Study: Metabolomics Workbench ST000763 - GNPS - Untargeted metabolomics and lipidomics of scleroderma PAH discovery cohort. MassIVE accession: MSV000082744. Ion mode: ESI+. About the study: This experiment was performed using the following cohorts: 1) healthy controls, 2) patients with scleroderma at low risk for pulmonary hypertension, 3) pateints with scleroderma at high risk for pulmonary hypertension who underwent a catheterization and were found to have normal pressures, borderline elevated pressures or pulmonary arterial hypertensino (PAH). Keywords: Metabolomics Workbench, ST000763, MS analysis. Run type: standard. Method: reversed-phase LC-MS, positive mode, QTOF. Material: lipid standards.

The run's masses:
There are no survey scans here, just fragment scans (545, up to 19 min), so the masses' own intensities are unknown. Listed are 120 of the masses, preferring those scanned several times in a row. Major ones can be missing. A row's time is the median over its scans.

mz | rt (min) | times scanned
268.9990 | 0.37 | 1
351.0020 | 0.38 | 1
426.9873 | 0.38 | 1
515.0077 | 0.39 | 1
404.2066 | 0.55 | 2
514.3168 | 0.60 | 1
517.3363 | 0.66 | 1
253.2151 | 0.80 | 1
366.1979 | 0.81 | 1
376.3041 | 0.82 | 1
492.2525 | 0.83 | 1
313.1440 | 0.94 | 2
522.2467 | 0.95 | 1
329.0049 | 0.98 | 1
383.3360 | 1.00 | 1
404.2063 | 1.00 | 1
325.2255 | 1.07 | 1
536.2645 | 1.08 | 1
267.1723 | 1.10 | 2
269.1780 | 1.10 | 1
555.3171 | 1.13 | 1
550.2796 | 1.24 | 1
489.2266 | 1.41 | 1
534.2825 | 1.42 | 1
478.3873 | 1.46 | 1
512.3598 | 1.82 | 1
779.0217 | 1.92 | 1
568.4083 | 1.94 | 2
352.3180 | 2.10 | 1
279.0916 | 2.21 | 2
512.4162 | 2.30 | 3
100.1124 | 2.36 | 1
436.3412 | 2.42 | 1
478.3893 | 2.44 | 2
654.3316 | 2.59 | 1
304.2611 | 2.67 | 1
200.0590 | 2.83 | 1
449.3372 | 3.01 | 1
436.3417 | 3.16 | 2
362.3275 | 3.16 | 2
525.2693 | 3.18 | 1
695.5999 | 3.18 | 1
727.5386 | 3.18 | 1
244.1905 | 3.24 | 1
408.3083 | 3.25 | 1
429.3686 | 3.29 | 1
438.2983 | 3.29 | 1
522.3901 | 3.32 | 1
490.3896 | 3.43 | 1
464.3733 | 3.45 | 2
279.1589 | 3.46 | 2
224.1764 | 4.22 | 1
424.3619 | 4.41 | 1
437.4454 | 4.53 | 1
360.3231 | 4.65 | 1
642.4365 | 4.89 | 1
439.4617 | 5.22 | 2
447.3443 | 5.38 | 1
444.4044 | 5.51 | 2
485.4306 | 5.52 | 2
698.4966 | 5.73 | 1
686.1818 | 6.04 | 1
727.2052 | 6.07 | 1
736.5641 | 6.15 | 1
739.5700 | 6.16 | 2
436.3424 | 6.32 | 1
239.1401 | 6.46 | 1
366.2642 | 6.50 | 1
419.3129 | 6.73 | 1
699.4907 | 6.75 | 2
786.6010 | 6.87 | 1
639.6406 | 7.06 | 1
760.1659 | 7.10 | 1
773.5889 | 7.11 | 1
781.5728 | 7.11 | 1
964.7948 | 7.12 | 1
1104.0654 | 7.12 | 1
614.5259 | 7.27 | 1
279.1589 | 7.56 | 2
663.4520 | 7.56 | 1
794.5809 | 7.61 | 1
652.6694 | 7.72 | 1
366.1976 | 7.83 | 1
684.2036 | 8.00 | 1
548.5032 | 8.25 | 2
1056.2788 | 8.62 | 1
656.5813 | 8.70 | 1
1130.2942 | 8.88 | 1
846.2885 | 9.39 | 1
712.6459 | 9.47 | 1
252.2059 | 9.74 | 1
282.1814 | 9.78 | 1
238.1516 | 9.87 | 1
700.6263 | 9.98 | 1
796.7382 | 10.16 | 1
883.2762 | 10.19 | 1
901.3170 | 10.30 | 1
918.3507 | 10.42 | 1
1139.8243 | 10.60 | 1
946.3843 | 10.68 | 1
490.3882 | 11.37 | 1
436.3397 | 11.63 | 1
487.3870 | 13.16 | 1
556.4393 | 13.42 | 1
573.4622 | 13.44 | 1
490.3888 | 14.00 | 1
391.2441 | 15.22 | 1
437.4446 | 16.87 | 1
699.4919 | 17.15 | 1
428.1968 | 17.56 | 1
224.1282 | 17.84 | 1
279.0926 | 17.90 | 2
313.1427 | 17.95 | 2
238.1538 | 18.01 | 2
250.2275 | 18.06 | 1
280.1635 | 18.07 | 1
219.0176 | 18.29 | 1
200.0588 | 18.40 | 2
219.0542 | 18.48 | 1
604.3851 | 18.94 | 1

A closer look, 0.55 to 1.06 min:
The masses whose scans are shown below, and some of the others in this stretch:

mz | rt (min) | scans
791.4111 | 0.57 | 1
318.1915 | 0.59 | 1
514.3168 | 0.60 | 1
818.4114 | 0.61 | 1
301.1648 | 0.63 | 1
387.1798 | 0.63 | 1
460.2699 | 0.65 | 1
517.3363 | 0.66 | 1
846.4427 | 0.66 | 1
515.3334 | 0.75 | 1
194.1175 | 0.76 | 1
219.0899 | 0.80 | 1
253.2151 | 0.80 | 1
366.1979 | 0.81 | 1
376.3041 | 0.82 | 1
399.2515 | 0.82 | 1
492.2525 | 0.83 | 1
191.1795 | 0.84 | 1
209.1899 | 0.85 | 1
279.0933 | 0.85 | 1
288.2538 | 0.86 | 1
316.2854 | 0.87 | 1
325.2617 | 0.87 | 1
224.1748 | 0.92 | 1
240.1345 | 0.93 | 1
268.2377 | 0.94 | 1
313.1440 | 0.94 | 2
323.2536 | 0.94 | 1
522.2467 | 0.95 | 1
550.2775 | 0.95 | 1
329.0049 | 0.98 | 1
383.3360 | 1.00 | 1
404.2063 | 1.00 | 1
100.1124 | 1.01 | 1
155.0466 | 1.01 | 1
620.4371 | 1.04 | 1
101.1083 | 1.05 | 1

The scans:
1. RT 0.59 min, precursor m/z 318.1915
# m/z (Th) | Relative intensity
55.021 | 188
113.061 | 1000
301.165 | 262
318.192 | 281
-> Precursor loses NH3 to 301.165. Candidate ion formulas, none certain: C15H28NO6+, score 0.86. If C15H28NO6+: assigned ions: 301.165 C15H25O6+, 113.061 C6H9O2+.

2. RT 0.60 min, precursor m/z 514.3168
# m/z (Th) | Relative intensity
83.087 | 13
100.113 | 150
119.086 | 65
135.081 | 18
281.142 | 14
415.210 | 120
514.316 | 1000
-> Low-mass fragments fit 135.081 C9H11O+, 119.086 C9H11+, 100.113 C6H14N+. Candidate ion formulas, none certain: C30H44NO6+, score 0.39.

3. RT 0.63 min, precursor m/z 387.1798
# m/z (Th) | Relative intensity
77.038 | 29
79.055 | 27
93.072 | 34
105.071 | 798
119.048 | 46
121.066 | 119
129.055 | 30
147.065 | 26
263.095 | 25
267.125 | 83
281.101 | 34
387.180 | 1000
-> C22H27O6+; most likely C22H26O6 as [M+H]+. No structure assigned. (p = 0.89).
Chance of each structure for C22H26O6 [M+H]+:
Cc1ccc(C2OC3COC(c4ccc(C)cc4)OC3C(C(O)CO)O2)cc1 0.51
Cc1ccc(C2OCC(C3OC(c4ccc(C)cc4)OC3C(O)CO)O2)cc1 0.05
Cc1ccc(C2OCC(C(O)C(O)C3COC(c4ccc(C)cc4)O3)O2)cc1 0.04
something else 0.40
Assigned peaks:
387.180 = C22H27O6+ precursor
281.101 = C14H17O6+ loss of C8H10
267.125 = C14H19O5+ loss of C8H8O
121.066 = C8H9O+
119.048 = C8H7O+
105.071 = C8H9+

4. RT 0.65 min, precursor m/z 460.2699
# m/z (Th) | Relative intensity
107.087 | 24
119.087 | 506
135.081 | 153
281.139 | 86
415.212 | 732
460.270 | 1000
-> Tentative composition C26H38NO6+. (p = 0.59).
Assigned peaks:
460.270 = C26H38NO6+ precursor
415.212 = C24H31O6+ loss of C2H7N
281.139 = C15H21O5+ loss of C11H17NO
135.081 = C9H11O+
119.087 = C9H11+

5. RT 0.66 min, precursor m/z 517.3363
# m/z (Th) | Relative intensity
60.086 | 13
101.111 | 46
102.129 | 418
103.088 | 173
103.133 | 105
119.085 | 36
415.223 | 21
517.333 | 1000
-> Low-mass fragments fit 119.085 C9H11+, 103.088 C4H11N2O+, 102.129 C6H16N+.

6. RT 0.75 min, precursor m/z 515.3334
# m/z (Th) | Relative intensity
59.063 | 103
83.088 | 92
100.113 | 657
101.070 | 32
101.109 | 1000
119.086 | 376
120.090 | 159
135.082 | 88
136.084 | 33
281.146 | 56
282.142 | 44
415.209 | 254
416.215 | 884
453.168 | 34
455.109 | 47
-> Low-mass fragments fit 135.082 C9H11O+, 119.086 C9H11+.

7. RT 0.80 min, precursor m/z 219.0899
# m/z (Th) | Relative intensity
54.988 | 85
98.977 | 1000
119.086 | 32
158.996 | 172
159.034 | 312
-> Likely metal adduct ion. (p = 0.71)

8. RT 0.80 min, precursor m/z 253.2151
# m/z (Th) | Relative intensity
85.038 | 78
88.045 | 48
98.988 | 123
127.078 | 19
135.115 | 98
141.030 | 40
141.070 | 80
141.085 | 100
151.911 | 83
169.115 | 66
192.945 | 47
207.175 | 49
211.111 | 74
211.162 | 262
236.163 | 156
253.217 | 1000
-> Precursor loses C2H6O to 207.175.

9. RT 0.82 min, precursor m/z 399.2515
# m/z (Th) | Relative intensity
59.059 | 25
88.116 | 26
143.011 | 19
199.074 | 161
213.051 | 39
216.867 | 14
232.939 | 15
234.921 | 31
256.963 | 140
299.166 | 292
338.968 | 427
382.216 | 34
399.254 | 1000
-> Tentative composition C18H40O7P+. A better scan would help confirm this.

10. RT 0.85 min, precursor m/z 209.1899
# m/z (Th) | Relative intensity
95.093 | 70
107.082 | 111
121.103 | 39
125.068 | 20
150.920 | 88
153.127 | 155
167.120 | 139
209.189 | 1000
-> Tentative composition C14H25O+.

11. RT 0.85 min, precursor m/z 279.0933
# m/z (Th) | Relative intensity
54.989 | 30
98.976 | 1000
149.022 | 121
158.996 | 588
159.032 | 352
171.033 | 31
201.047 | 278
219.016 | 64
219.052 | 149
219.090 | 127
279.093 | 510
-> Ion formula C18H16OP+; adduct and structure open. Much of the strong signal is not assigned to this ion.

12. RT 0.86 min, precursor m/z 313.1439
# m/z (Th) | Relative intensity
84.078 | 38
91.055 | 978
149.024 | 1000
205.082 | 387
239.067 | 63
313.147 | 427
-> [M+H]+ of C19H20O4; probably Benzyl butyl phthalate, CCCCOC(=O)c1ccccc1C(=O)OCc1ccccc1 or a near isomer. (p = 0.81). Class: Benzene and substituted derivatives.
Chance of each structure for C19H20O4 [M+H]+:
Benzyl butyl phthalate, CCCCOC(=O)c1ccccc1C(=O)OCc1ccccc1 0.45
something else 0.55
Assigned peaks:
313.147 = C19H21O4+ precursor
149.024 = C8H5O3+ loss of C11H16O
91.055 = C7H7+

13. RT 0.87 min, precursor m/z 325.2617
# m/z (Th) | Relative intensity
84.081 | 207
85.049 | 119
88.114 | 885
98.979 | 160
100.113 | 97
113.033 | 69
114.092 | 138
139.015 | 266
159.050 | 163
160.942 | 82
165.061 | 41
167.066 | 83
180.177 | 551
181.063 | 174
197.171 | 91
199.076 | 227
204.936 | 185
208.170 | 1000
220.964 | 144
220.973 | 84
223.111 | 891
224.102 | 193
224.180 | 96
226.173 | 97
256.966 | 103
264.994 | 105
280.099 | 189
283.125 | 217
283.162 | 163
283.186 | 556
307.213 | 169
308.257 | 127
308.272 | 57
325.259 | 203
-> Low-mass fragments fit 114.092 C6H12NO+, 100.113 C6H14N+, 84.081 C5H10N+. Commonly read as 84.081 (lysine or pipecolate immonium), though other structures fit.

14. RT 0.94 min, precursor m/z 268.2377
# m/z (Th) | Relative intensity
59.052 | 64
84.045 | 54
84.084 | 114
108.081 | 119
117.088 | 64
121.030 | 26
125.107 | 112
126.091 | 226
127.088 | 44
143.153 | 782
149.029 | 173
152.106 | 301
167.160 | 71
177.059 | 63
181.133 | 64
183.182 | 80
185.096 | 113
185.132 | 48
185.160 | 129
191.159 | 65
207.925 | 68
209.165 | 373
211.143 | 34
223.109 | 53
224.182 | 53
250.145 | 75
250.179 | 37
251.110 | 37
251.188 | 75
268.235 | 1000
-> Precursor loses C3H9N to 209.165. Low-mass fragments fit 127.088 C6H11N2O+, 108.081 C7H10N+, 84.045 C4H6NO+.

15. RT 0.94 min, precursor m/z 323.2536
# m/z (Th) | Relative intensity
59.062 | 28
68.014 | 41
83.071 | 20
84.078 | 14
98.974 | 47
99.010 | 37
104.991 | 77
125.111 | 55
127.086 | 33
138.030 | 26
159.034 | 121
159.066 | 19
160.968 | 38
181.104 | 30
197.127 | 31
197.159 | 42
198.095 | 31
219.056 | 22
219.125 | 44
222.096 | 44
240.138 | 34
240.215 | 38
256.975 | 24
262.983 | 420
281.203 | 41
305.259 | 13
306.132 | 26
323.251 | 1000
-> Low-mass fragments fit 68.014 C3H2NO+, 59.062 C2H7N2+.

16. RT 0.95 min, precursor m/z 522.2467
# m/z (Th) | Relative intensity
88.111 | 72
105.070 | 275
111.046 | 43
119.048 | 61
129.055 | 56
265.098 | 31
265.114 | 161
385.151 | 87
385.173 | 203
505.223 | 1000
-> Precursor loses NH3 to 505.223. Low-mass fragments fit 129.055 C6H9O3+, 105.070 C8H9+, 88.111 C5H14N+.

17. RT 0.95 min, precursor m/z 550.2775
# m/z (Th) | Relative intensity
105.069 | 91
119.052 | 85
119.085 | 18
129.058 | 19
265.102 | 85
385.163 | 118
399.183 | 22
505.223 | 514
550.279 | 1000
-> Precursor loses C2H7N to 505.223. Candidate ion formulas, none certain: C27H45NNaO7S+, score 0.18.

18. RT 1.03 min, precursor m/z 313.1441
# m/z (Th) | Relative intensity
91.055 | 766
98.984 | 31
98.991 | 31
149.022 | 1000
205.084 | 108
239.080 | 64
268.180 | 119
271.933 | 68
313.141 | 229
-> [M+H]+ of C19H20O4; probably Benzyl butyl phthalate, CCCCOC(=O)c1ccccc1C(=O)OCc1ccccc1 or a near isomer. (p = 0.80). Class: Benzene and substituted derivatives.
Chance of each structure for C19H20O4 [M+H]+:
Benzyl butyl phthalate, CCCCOC(=O)c1ccccc1C(=O)OCc1ccccc1 0.44
something else 0.56
Assigned peaks:
313.141 = C19H21O4+ precursor
149.022 = C8H5O3+ loss of C11H16O
91.055 = C7H7+

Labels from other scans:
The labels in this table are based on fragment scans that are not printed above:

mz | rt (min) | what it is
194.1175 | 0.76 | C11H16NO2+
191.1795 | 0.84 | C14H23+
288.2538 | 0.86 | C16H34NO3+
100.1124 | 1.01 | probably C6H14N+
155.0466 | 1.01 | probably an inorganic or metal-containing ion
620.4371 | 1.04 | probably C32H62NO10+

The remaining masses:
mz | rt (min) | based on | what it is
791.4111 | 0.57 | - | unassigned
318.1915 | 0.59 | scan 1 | unassigned
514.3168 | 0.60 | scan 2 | unassigned
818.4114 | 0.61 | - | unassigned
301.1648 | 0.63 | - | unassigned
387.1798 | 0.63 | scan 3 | probably C22H26O6 [M+H]+
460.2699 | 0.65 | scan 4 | tentatively C26H38NO6+
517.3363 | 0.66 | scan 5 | unassigned
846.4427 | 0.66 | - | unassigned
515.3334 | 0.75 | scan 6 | unassigned
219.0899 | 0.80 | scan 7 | probably a metal adduct ion
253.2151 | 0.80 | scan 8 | unassigned
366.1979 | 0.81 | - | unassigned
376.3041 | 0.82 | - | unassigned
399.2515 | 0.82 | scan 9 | tentatively C18H40O7P+
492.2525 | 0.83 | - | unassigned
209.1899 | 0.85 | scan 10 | tentatively C14H25O+
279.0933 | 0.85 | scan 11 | probably C18H16OP+ (the spectrum may be mixed)
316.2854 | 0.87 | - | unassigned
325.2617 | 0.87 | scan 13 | unassigned
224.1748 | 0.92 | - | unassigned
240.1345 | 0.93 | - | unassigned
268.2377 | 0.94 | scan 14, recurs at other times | unassigned (perhaps background, or a peak's tail)
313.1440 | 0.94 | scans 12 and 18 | likely Benzyl butyl phthalate or an isomer, C19H20O4 [M+H]+, usually a lab contaminant
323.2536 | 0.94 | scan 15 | unassigned
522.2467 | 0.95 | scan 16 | unassigned
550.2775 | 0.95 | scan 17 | unassigned
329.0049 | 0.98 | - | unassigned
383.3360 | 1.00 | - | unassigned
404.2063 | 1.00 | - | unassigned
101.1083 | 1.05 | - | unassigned